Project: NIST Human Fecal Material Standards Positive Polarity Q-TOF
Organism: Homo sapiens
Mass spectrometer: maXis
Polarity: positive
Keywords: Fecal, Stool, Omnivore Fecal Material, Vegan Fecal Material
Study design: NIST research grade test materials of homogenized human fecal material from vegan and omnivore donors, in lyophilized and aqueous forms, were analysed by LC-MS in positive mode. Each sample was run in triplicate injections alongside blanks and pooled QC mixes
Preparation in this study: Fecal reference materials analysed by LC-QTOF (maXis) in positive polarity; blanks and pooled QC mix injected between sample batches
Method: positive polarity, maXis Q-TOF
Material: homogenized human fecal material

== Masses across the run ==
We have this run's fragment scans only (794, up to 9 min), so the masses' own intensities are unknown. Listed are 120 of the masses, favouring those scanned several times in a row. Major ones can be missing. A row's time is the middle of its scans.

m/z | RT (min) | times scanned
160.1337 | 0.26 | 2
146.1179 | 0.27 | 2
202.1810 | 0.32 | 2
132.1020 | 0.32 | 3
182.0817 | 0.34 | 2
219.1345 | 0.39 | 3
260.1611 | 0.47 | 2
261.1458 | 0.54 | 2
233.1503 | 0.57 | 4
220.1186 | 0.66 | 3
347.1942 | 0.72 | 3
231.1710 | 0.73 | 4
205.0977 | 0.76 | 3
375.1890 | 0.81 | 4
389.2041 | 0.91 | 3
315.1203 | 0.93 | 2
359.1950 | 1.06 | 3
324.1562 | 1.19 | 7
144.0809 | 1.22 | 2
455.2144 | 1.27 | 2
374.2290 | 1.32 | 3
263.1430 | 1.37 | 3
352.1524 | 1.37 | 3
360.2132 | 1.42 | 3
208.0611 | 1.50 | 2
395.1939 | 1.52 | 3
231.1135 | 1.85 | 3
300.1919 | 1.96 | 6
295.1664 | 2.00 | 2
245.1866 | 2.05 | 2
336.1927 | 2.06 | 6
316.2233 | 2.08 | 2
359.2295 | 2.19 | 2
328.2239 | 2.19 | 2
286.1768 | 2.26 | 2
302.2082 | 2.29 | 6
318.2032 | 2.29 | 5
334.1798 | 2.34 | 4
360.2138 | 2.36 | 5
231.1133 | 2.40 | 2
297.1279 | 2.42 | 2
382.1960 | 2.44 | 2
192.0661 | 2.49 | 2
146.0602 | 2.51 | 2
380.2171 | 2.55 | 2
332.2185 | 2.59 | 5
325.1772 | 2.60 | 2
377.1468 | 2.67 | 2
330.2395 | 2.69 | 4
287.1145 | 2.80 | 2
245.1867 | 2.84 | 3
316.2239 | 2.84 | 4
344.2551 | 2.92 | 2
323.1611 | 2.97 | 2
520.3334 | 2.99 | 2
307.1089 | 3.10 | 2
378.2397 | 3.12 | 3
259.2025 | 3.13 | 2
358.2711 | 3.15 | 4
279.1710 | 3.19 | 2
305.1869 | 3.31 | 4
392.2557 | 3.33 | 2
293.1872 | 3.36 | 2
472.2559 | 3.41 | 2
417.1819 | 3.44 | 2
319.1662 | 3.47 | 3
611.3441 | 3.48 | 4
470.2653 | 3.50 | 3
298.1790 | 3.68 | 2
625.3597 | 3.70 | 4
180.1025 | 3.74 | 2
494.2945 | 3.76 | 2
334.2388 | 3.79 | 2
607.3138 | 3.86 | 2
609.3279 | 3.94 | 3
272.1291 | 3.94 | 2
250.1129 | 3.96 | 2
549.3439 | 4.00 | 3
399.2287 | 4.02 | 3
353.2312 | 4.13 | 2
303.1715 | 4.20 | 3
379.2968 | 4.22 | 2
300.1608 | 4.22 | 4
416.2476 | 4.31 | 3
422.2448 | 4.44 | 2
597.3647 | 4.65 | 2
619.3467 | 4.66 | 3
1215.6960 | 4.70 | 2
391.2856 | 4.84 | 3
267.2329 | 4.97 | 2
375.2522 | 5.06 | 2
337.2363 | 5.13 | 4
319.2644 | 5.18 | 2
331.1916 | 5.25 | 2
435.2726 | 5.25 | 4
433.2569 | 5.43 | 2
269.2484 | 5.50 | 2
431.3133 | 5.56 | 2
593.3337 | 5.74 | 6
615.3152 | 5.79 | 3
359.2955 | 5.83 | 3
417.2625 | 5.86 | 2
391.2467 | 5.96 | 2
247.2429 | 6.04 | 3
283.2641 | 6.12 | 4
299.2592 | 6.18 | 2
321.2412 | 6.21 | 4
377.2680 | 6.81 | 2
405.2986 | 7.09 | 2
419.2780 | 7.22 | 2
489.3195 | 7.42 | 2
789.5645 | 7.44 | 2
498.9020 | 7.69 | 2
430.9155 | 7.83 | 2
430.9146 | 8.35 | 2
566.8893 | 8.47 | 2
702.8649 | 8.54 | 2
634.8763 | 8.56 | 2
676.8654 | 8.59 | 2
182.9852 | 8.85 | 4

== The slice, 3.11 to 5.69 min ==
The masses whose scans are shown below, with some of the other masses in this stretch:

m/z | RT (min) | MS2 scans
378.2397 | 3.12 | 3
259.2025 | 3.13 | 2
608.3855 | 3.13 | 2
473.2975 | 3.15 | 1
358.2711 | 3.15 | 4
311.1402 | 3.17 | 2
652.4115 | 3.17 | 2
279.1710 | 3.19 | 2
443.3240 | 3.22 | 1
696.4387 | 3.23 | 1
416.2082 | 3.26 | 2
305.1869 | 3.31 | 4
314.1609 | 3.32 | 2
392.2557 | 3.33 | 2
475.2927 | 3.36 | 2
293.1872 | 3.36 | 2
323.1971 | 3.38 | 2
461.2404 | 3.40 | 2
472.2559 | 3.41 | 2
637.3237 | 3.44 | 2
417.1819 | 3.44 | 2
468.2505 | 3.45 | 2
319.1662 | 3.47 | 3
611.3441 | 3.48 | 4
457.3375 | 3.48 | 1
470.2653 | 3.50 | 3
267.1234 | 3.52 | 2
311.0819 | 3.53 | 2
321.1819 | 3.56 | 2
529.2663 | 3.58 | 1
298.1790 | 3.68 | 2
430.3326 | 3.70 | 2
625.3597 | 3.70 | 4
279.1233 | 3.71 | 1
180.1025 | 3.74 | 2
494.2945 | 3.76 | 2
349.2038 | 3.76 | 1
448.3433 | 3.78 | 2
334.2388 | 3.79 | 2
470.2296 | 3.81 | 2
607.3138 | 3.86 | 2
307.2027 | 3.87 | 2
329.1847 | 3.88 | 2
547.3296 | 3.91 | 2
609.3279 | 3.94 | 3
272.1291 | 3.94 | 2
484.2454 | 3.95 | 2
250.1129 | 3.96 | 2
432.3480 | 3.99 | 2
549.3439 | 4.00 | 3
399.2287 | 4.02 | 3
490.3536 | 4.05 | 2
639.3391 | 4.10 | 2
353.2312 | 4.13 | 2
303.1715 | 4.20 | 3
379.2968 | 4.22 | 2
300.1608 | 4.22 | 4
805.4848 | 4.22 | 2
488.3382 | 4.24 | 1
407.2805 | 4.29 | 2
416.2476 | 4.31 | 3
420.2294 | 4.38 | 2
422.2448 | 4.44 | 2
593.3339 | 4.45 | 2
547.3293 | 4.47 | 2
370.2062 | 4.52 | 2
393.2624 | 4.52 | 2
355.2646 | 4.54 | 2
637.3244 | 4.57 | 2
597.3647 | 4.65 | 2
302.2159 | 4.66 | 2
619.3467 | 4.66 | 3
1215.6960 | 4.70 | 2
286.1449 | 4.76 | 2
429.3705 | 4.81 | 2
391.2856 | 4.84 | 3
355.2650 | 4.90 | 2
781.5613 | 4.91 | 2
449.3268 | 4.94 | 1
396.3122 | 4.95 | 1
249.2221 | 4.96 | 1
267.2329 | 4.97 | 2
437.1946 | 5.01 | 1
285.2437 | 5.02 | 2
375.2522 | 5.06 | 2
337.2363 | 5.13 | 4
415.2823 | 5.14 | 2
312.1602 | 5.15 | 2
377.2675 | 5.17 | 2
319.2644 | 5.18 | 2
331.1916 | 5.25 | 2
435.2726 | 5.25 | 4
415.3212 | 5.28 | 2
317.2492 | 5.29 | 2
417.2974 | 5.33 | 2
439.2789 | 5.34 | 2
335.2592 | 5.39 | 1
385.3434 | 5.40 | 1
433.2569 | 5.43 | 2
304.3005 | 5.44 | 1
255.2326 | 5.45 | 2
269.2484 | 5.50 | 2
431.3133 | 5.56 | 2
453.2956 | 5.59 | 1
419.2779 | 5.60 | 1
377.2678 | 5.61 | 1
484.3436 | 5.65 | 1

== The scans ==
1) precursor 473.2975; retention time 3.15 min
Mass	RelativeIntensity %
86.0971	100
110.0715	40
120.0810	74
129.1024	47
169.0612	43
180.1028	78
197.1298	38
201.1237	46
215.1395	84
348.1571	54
Tentative composition C22H41N4O7+.
Assigned peaks: 86.0971 C5H12N+; 110.0715 C5H8N3+; 129.1024 C6H13N2O+; 169.0612 C7H9N2O3+; 180.1028 C10H14NO2+; 201.1237 C9H17N2O3+; 215.1395 C10H19N2O3+

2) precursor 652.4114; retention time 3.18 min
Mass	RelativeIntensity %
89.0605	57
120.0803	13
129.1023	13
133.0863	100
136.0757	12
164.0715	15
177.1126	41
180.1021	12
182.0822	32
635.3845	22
Composition C28H62NO15+; not identified further. Likely class: Organooxygen compounds.
Assigned peaks: 89.0605 C4H9O2+; 133.0863 C6H13O3+; 164.0715 C9H10NO2+; 177.1126 C8H17O4+; 180.1021 C10H14NO2+; 182.0822 C9H12NO3+; 635.3845 C28H59O15+ (NH3 lost)

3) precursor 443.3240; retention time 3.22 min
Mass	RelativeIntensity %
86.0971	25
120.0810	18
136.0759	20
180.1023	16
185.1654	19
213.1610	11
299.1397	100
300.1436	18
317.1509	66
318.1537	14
By mass alone: 136.0759 C8H10NO+, 86.0971 C5H12N+.

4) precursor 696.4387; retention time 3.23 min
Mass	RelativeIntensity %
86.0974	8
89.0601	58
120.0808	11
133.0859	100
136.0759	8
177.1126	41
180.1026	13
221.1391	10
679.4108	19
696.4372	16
Composition C30H66NO16+; not identified further. Likely class: Organooxygen compounds.
Assigned peaks: 89.0601 C4H9O2+; 133.0859 C6H13O3+; 177.1126 C8H17O4+; 180.1026 C10H14NO2+; 221.1391 C10H21O5+; 679.4108 C30H63O16+ (NH3 lost); 696.4372 C30H66NO16+ precursor

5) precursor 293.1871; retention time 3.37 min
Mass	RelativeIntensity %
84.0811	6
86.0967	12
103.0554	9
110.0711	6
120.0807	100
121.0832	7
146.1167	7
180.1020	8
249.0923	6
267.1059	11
Ion C16H25N2O3+, likely [M+H]+ of C16H24N2O3; structure open. Likely class: Carboxylic acids and derivatives.
Chance of each structure for C16H24N2O3 [M+H]+: COC(=O)C(CC(C)C)NC(=O)C(N)Cc1ccccc1, p=11%; COC(=O)C(Cc1ccccc1)NC(=O)C(N)CC(C)C, p=5%; other, p=84%
Assigned peaks: 84.0811 C5H10N+; 86.0967 C5H12N+; 180.1020 C10H14NO2+

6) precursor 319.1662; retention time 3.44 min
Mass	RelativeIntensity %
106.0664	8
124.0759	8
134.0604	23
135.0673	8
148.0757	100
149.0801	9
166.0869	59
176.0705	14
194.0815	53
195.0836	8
Ion C17H23N2O4+, likely [M+H]+ of C17H22N2O4; structure open.
Assigned peaks: 124.0759 C7H10NO+; 134.0604 C8H8NO+; 148.0757 C9H10NO+; 166.0869 C9H12NO2+; 176.0705 C10H10NO2+; 194.0815 C10H12NO3+

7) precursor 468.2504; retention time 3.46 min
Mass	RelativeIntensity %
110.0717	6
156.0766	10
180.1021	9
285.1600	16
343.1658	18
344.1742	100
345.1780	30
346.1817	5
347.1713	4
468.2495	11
Composition C26H34N3O5+; not identified further. May be an in-source fragment.
Assigned peaks: 110.0717 C5H8N3+; 156.0766 C6H10N3O2+; 180.1021 C10H14NO2+; 285.1600 C17H21N2O2+; 343.1658 C19H23N2O4+; 344.1742 C19H24N2O4+•; 468.2495 C26H34N3O5+ precursor

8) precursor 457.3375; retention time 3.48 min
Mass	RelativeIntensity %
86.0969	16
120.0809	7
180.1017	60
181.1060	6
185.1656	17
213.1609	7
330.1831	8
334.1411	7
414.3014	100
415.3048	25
By mass alone: 86.0969 C5H12N+.

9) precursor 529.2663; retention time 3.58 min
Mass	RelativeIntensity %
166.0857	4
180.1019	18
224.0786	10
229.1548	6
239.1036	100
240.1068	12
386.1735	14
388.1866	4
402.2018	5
Ranked ion formulas (unconfirmed): C27H37N4O7+, score 0.09.

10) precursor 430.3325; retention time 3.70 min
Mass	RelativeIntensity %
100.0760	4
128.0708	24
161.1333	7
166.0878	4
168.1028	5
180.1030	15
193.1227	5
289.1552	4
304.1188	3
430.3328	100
Composition C27H44NO3+; not identified further.
Assigned peaks: 100.0760 C5H10NO+; 128.0708 C6H10NO2+; 161.1333 C12H17+; 168.1028 C9H14NO2+; 180.1030 C10H14NO2+; 193.1227 C12H17O2+; 430.3328 C27H44NO3+ precursor

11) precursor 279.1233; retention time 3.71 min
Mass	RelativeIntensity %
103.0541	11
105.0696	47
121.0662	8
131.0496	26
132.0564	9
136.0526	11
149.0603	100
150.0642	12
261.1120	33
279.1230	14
Ion C15H19O5+, likely [M+H]+ of C15H18O5; structure open.
Chance of each structure for C15H18O5 [M+H]+: CC(CC(=O)CC(C)c1ccc(C(=O)O)cc1)C(=O)O (in silico), p=15%; other, p=85%
Assigned peaks: 103.0541 C8H7+; 105.0696 C8H9+; 131.0496 C9H7O+; 136.0526 C8H8O2+•; 149.0603 C9H9O2+; 261.1120 C15H17O4+ (H2O lost); 279.1230 C15H19O5+ precursor

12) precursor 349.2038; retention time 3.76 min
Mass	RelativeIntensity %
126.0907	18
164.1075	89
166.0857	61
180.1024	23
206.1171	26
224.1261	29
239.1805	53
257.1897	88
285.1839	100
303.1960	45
By mass alone: 164.1075 C10H14NO+. Ranked ion formulas (unconfirmed): C21H25N4O+, score 0.27.

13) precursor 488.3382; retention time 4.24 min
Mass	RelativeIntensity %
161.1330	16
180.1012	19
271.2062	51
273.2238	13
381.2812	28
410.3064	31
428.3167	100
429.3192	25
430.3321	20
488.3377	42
Ion C29H46NO5+, likely [M+H]+ of C29H45NO5; structure open. Likely class: Steroids and steroid derivatives.
Assigned peaks: 161.1330 C12H17+; 271.2062 C19H27O+; 410.3064 C27H40NO2+ (C2H6O3 lost); 428.3167 C27H42NO3+ (C2H4O2 lost); 430.3321 C27H44NO3+ (C2H2O2 lost); 488.3377 C29H46NO5+ precursor

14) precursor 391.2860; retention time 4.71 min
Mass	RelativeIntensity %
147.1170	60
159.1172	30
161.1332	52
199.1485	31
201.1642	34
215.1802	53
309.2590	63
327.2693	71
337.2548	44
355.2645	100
[M+H]+, C24H38O4, CC(CCC(=O)O)C1CCC2C3CCC4CC(O)CCC4(C)C3CC(=O)C12C, 12-Ketolithocholic acid [level 2] Stereochemistry is not determined. Class: Steroids and steroid derivatives.
Assigned peaks: 147.1170 C11H15+; 159.1172 C12H15+; 161.1332 C12H17+; 199.1485 C15H19+; 201.1642 C15H21+; 215.1802 C16H23+; 309.2590 C23H33+; 327.2693 C23H35O+ (CH2O2 + H2O lost); 355.2645 C24H35O2+ (2 H2O lost)

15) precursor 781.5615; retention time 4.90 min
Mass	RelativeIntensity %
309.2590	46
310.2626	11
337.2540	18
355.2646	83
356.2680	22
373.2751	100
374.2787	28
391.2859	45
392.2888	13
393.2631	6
Elutes with scan 14, and together they fit one molecule, C24H38O4, as [M+H]+ there and [2M+H]+ here. So this ion is probably C48H77O8+.
Assigned peaks: 309.2590 C23H33+; 337.2540 C24H33O+; 355.2646 C24H35O2+; 373.2751 C24H37O3+; 391.2859 C24H39O4+; 393.2631 C23H37O5+

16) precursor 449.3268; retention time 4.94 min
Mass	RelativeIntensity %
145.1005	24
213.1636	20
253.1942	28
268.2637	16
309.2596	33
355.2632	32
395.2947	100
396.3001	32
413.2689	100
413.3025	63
Composition C27H45O5+; not identified further.

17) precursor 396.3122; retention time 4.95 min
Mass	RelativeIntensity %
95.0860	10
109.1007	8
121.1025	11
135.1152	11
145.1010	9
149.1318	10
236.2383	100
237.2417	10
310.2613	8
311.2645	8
Ranked ion formulas (unconfirmed): C23H42NO4+, score 0.67. Assuming C23H42NO4+: assigned ions: 236.2383 C16H30N+, 149.1318 C11H17+, 145.1010 C11H13+, 109.1007 C8H13+, 95.0860 C7H11+.

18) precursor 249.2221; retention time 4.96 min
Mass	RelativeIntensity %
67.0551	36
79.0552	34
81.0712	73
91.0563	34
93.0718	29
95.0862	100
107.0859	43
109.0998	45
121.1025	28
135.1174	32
Composition C17H29O+; not identified further.
Assigned peaks: 67.0551 C5H7+; 79.0552 C6H7+; 95.0862 C7H11+; 107.0859 C8H11+; 135.1174 C10H15+

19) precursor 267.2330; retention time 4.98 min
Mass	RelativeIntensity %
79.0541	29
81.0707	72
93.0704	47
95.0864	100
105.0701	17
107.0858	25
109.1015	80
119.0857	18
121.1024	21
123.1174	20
Composition C17H31O2+; not identified further.
Assigned peaks: 79.0541 C6H7+; 81.0707 C6H9+; 93.0704 C7H9+; 95.0864 C7H11+; 105.0701 C8H9+; 107.0858 C8H11+; 109.1015 C8H13+; 119.0857 C9H11+; 123.1174 C9H15+

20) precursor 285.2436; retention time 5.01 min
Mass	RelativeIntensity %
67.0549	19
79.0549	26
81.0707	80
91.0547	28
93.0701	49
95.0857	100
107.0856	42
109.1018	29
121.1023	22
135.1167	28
Composition C17H33O3+; not identified further.
Assigned peaks: 67.0549 C5H7+; 79.0549 C6H7+; 81.0707 C6H9+; 91.0547 C7H7+; 93.0701 C7H9+; 95.0857 C7H11+; 107.0856 C8H11+; 109.1018 C8H13+; 121.1023 C9H13+; 135.1167 C10H15+

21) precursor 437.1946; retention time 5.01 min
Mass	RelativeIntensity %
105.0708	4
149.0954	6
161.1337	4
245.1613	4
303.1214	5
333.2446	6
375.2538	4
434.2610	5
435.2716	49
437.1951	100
Tentative composition C24H30NaO6+.

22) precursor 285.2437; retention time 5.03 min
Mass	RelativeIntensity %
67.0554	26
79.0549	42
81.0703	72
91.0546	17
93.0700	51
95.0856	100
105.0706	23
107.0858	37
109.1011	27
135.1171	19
Composition C17H33O3+; not identified further.
Assigned peaks: 79.0549 C6H7+; 81.0703 C6H9+; 91.0546 C7H7+; 93.0700 C7H9+; 95.0856 C7H11+; 105.0706 C8H9+; 107.0858 C8H11+; 109.1011 C8H13+; 135.1171 C10H15+

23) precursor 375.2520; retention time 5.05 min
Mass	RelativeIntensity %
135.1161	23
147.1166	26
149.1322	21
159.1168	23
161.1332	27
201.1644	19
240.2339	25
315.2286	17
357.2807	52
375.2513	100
By mass alone: 161.1332 C12H17+, 159.1168 C12H15+, 149.1322 C11H17+, 147.1166 C11H15+.

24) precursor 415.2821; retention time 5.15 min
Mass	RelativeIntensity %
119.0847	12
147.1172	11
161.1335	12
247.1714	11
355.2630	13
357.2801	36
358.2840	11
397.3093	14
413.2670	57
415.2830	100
Composition C24H40NaO4+; not identified further. Likely class: Steroids and steroid derivatives.
Assigned peaks: 147.1172 C11H15+; 161.1335 C12H17+; 357.2801 C24H37O2+; 415.2830 C24H40NaO4+ precursor

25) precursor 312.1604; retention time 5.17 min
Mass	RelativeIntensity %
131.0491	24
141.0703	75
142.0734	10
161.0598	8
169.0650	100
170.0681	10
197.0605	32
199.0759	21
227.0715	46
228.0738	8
Composition C19H22NO3+; not identified further. Likely class: Benzodioxoles.
Assigned peaks: 131.0491 C9H7O+; 141.0703 C11H9+; 161.0598 C10H9O2+; 169.0650 C12H9O+; 197.0605 C13H9O2+; 199.0759 C13H11O2+; 227.0715 C14H11O3+ (C5H11N lost)

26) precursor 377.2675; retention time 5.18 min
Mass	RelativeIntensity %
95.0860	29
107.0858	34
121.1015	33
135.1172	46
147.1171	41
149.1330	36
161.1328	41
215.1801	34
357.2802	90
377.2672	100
Tentative composition C23H37O4+.
Assigned peaks: 95.0860 C7H11+; 107.0858 C8H11+; 121.1015 C9H13+; 135.1172 C10H15+; 147.1171 C11H15+; 149.1330 C11H17+; 161.1328 C12H17+; 215.1801 C16H23+; 377.2672 C23H37O4+ precursor

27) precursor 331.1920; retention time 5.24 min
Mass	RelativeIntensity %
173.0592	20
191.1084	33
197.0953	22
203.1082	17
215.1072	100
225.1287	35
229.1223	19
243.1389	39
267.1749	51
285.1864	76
Formula C20H26O4, ion [M+H]+. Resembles carnosol (CC(C)c1cc2c(c(O)c1O)C13CCCC(C)(C)C1CC2OC3=O) but not peak for peak; possibly an isomer. Class: Lipids and lipid-like molecules > Prenol lipids.
Assigned peaks: 173.0592 C11H9O2+; 215.1072 C14H15O2+; 225.1287 C16H17O+; 229.1223 C15H17O2+; 243.1389 C16H19O2+ (C4H8O2 lost); 267.1749 C19H23O+ (CH2O2 + H2O lost); 285.1864 C19H25O2+ (CH2O2 lost)

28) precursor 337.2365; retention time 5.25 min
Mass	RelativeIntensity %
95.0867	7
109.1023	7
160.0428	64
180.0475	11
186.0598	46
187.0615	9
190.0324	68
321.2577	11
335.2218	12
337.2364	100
Tentative composition C20H33O4+. A better scan would help confirm this. Much of the strong signal is not assigned to this ion.

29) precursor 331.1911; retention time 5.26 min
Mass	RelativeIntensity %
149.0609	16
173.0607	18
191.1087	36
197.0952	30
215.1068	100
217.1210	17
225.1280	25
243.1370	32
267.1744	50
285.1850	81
[M+H]+ of C20H26O4; best candidate, uncertain: Carnosol, CC(C)c1cc2c(c(O)c1O)C13CCCC(C)(C)C1CC2OC3=O. Likely class: Prenol lipids.
Chance of each structure for C20H26O4 [M+H]+: Carnosol, CC(C)c1cc2c(c(O)c1O)C13CCCC(C)(C)C1CC2OC3=O, p=62%; CC(C)c1cc2c(c(O)c1O)C1C3CCC(C)(C)C1CC2OC3=O, p=5%; CC(C)c1cc(O)c2c(c1O)C1CC3C(C)(C)CCCC23C(=O)O1, p=4%; CC(C)C1=CC(=O)C2=C(CCC3C(C)(C)CCCC23C(=O)O)C1=O, p=3%; other, p=26%
Assigned peaks: 149.0609 C9H9O2+; 173.0607 C11H9O2+; 215.1068 C14H15O2+; 225.1280 C16H17O+; 267.1744 C19H23O+ (CH2O2 + H2O lost); 285.1850 C19H25O2+ (CH2O2 lost)

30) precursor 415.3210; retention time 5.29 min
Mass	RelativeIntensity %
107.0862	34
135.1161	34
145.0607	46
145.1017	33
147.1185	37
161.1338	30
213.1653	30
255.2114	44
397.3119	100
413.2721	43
Composition C27H43O3+; not identified further. A better scan would help confirm this.

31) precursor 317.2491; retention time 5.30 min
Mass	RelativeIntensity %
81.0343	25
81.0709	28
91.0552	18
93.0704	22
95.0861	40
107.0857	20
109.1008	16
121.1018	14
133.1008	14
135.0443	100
Composition C21H33O2+; not identified further. A better scan would help confirm this.
Chance of each structure for C21H32O2 [M+H]+: CCCCCC(=O)C=CC=CCCCCCCCc1ccco1 (in silico), p=10%; other, p=90%
Assigned peaks: 81.0343 C5H5O+; 81.0709 C6H9+; 91.0552 C7H7+; 93.0704 C7H9+; 95.0861 C7H11+; 107.0857 C8H11+; 109.1008 C8H13+; 121.1018 C9H13+; 133.1008 C10H13+; 135.0443 C8H7O2+

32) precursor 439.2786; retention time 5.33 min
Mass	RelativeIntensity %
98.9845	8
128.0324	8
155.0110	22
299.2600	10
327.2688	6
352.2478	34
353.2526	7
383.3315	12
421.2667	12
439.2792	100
Ion C21H40N2NaO6+, likely [M+Na]+ of C21H40N2O6; structure open.
Assigned peaks: 128.0324 C3H7NNaO3+; 421.2667 C21H38N2NaO5+ (H2O lost); 439.2792 C21H40N2NaO6+ precursor

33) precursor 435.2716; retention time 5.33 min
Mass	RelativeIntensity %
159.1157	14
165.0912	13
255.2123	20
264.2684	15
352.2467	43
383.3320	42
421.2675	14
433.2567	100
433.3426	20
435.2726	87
Tentative composition C23H40NaO6+. A better scan would help confirm this.

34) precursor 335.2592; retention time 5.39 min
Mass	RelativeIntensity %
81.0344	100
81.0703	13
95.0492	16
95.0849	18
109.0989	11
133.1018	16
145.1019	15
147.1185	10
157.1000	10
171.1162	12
Composition C21H35O3+; not identified further.
Assigned peaks: 81.0344 C5H5O+; 81.0703 C6H9+; 95.0492 C6H7O+; 95.0849 C7H11+; 133.1018 C10H13+; 145.1019 C11H13+; 171.1162 C13H15+

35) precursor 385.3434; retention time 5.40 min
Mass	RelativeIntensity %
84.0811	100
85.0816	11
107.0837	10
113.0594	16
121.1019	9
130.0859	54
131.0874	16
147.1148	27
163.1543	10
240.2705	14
Likely Lys-C16:0, CCCCCCCCCCCCCCCC(=O)NC(CCCCN)C(=O)O or a close isomer (C22H44N2O3, [M+H]+). Likely class: Carboxylic acids and derivatives. A better scan would help confirm this.
Assigned peaks: 84.0811 C5H10N+; 113.0594 C6H9O2+; 121.1019 C9H13+; 130.0859 C6H12NO2+

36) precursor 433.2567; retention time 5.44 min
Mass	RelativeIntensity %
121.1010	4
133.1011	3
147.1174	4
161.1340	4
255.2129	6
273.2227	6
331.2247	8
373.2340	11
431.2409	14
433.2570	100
Precursor loses C2H4O2 to 373.2340. By mass alone: 147.1174 C11H15+, 133.1011 C10H13+, 121.1010 C9H13+.

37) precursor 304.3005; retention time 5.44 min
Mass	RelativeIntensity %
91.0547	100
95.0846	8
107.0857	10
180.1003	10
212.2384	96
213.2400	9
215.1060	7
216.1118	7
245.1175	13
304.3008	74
[M]+ of C21H38N: Benzododecinium, CCCCCCCCCCCC[N+](C)(C)Cc1ccccc1, or an isomer much like it. Likely class: Benzene and substituted derivatives. A better scan would help confirm this.
Assigned peaks: 91.0547 C7H7+; 107.0857 C8H11+; 212.2384 C14H30N+ (C7H8 lost); 304.3008 C21H38N+ precursor

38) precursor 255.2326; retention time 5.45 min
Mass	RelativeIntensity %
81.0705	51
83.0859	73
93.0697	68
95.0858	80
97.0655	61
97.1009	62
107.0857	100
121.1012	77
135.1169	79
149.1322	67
Composition C16H31O2+; not identified further. Likely class: Fatty Acyls.
Assigned peaks: 81.0705 C6H9+; 83.0859 C6H11+; 93.0697 C7H9+; 95.0858 C7H11+; 97.0655 C6H9O+; 97.1009 C7H13+; 107.0857 C8H11+; 121.1012 C9H13+; 135.1169 C10H15+

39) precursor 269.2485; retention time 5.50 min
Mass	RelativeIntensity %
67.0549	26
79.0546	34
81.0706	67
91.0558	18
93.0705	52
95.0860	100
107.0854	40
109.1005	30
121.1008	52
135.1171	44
Composition C17H33O2+; not identified further.
Assigned peaks: 67.0549 C5H7+; 79.0546 C6H7+; 81.0706 C6H9+; 93.0705 C7H9+; 95.0860 C7H11+; 107.0854 C8H11+; 109.1005 C8H13+; 121.1008 C9H13+; 135.1171 C10H15+

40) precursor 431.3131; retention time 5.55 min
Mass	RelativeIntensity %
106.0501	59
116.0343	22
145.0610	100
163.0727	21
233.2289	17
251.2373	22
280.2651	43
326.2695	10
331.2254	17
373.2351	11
[M+H]+ of C22H42N2O6; a weak lead is N-3-hydroxy-13-methyl-hexadecanoyl glycyl-serine, CC(C)CCCCCCCCCCCC(O)CC(=O)NCC(=O)NC(CO)C(=O)O or something close to it. Likely class: Carboxylic acids and derivatives.
Assigned peaks: 106.0501 C3H8NO3+; 116.0343 C4H6NO3+; 145.0610 C5H9N2O3+; 251.2373 C17H31O+; 280.2651 C18H34NO+; 326.2695 C19H36NO3+; 373.2351 C18H33N2O6+ (C4H10 lost)

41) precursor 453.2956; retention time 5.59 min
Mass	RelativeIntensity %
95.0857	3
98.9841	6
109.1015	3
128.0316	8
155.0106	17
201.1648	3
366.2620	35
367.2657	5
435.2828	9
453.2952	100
Appears at about the same time as scan 40, and the two masses fit one molecule, C22H42N2O6, as [M+H]+ there and [M+Na]+ here. [M+Na]+ of C22H42N2O6; a weak lead is N-3-hydroxy-13-methyl-hexadecanoyl glycyl-serine, CC(C)CCCCCCCCCCCC(O)CC(=O)NCC(=O)NC(CO)C(=O)O or something close to it. Likely class: Carboxylic acids and derivatives. Another ion of the same compound would help confirm this.
Assigned peaks: 95.0857 C7H11+; 109.1015 C8H13+; 128.0316 C3H7NNaO3+; 201.1648 C15H21+; 366.2620 C19H37NNaO4+ (C3H5NO2 lost); 435.2828 C22H40N2NaO5+ (H2O lost); 453.2952 C22H42N2NaO6+ precursor

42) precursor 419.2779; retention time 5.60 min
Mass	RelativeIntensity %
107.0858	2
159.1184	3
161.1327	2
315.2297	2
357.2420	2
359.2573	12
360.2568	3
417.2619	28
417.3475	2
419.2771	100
Composition C23H40NaO5+; not identified further. A better scan would help confirm this.

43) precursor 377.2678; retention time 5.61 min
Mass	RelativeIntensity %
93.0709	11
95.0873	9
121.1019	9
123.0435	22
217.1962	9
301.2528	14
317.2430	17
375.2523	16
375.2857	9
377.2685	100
Tentative composition C21H38NaO4+. A better scan would help confirm this.

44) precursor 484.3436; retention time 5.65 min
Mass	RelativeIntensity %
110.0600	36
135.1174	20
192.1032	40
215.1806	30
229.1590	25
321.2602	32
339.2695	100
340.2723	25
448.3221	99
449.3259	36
Ion C30H46NO4+, likely [M+H]+ of C30H45NO4; structure open. Likely class: Steroids and steroid derivatives.
Chance of each structure for C30H45NO4 [M+H]+: CC(CCC(=O)Nc1ccccc1O)C1CCC2C3CCC4CC(O)CCC4(C)C3CC(O)C12C (in silico), p=13%; other, p=87%
Assigned peaks: 110.0600 C6H8NO+; 135.1174 C10H15+; 192.1032 C11H14NO2+; 215.1806 C16H23+; 229.1590 C16H21O+; 339.2695 C24H35O+; 448.3221 C30H42NO2+ (2 H2O lost)

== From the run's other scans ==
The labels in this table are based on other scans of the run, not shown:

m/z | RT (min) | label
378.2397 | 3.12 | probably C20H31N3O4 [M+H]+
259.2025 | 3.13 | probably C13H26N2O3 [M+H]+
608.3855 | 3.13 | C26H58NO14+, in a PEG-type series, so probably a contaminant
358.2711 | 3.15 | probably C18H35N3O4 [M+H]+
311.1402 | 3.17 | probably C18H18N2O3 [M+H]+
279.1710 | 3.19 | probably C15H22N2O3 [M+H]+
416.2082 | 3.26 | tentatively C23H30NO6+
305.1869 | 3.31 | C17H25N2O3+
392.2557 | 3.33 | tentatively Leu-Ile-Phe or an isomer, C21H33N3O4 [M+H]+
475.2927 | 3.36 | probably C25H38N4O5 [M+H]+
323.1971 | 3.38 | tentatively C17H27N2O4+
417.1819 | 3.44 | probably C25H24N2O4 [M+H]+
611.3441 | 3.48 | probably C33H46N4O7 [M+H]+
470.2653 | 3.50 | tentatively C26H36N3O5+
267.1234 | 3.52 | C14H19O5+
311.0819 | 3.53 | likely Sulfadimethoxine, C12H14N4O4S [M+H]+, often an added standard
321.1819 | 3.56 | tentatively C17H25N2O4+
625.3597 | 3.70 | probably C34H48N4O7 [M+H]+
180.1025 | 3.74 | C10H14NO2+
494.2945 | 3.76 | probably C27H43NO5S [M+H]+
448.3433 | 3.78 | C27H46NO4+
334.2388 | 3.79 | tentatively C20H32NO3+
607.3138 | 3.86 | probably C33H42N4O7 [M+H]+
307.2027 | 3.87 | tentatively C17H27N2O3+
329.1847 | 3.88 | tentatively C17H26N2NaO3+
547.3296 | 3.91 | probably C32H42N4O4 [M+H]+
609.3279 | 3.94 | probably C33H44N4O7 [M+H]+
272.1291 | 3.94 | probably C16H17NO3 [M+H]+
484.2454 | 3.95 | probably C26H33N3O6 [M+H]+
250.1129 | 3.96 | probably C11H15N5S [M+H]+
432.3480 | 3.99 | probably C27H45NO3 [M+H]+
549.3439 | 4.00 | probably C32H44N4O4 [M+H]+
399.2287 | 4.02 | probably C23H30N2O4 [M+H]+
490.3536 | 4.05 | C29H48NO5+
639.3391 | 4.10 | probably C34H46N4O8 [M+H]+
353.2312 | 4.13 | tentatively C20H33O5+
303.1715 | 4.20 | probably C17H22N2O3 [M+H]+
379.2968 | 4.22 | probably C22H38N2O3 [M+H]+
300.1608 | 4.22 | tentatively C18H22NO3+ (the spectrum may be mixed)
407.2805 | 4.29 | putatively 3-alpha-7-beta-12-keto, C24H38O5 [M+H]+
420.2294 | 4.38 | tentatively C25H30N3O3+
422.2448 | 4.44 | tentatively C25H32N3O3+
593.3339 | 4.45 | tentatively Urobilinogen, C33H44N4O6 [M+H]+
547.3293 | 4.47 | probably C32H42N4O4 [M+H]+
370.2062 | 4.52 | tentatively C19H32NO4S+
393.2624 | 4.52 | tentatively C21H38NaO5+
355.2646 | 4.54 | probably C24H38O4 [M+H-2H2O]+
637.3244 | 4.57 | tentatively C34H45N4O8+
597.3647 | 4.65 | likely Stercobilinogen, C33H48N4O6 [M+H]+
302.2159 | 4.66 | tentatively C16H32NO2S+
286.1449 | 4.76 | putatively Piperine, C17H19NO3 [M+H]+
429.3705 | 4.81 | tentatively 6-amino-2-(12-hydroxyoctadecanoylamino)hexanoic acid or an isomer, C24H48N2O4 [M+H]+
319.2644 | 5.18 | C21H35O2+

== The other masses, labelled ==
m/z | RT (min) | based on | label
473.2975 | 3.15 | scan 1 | tentatively C22H41N4O7+
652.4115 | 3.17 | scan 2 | C28H62NO15+, in a PEG-type series, so probably a contaminant
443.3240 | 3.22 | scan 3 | unassigned
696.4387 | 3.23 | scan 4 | C30H66NO16+, in a PEG-type series, so probably a contaminant
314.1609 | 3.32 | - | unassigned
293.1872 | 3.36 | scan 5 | probably C16H24N2O3 [M+H]+
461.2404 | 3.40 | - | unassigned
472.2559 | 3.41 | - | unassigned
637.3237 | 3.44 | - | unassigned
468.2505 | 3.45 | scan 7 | probably C26H34N3O5+
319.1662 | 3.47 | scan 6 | probably C17H22N2O4 [M+H]+
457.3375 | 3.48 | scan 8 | unassigned
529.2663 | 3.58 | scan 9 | unassigned
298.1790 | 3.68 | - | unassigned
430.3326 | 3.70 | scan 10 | C27H44NO3+
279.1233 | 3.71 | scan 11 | probably C15H18O5 [M+H]+
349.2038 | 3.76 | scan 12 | unassigned
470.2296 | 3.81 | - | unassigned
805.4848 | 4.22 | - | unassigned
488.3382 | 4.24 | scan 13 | probably C29H45NO5 [M+H]+
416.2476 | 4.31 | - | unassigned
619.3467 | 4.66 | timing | probably [M+Na]+ of the molecule that gives 597.3647 (likely Stercobilinogen)
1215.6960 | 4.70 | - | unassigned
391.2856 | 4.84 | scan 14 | putatively 12-Ketolithocholic acid, C24H38O4 [M+H]+
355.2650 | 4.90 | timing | probably [M+H-2H2O]+ of the molecule that gives 391.2856 (putatively 12-Ketolithocholic acid)
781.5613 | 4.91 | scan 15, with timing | probably [2M+H]+ of the molecule that gives 391.2856 (putatively 12-Ketolithocholic acid)
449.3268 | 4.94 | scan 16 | probably C27H45O5+
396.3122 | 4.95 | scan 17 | unassigned
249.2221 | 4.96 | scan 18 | C17H29O+
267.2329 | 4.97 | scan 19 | C17H31O2+
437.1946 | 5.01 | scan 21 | tentatively C24H30NaO6+
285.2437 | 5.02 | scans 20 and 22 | C17H33O3+
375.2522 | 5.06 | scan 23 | unassigned
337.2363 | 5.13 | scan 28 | tentatively C20H33O4+ (the spectrum may be mixed)
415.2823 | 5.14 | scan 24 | C24H40NaO4+
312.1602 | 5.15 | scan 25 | C19H22NO3+
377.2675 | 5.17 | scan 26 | tentatively C23H37O4+
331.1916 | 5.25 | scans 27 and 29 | tentatively carnosol or an isomer, C20H26O4 [M+H]+
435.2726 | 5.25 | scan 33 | tentatively C23H40NaO6+
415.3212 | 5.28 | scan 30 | probably C27H43O3+
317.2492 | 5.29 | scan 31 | probably C21H33O2+
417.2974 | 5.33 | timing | probably [M+H]+ of the molecule that gives 439.2789 (C21H40N2O6)
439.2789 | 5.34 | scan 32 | probably C21H40N2O6 [M+Na]+
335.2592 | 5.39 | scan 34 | C21H35O3+
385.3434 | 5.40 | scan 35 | likely Lys-C16:0 or an isomer, C22H44N2O3 [M+H]+
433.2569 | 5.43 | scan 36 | unassigned
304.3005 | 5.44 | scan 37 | likely Benzododecinium or an isomer, C21H38N [M]+, usually a lab contaminant
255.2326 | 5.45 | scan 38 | C16H31O2+
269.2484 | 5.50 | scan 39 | C17H33O2+
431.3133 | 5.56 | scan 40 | tentatively N-3-hydroxy-13-methyl-hexadecanoyl glycyl-serine or an isomer, C22H42N2O6 [M+H]+
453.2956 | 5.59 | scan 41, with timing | probably [M+Na]+ of the molecule that gives 431.3133 (C22H42N2O6)
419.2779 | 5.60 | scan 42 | probably C23H40NaO5+
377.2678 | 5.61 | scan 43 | tentatively C21H38NaO4+
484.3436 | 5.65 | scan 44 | probably C30H45NO4 [M+H]+

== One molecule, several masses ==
- At 4.65 min, 2 masses probably come from one molecule, likely Stercobilinogen (C33H48N4O6): 597.3647 [M+H]+ and 619.3467 [M+Na]+.
- At 4.84 min, 3 masses probably come from one molecule, putatively 12-Ketolithocholic acid (C24H38O4): 391.2856 [M+H]+, 355.2650 [M+H-2H2O]+ and 781.5613 [2M+H]+.
- At 5.34 min, 2 masses probably come from one molecule, C21H40N2O6: 439.2789 [M+Na]+ and 417.2974 [M+H]+.
- At 5.56 min, 2 masses probably come from one molecule, tentatively N-3-hydroxy-13-methyl-hexadecanoyl glycyl-serine or an isomer (C22H42N2O6): 431.3133 [M+H]+ and 453.2956 [M+Na]+.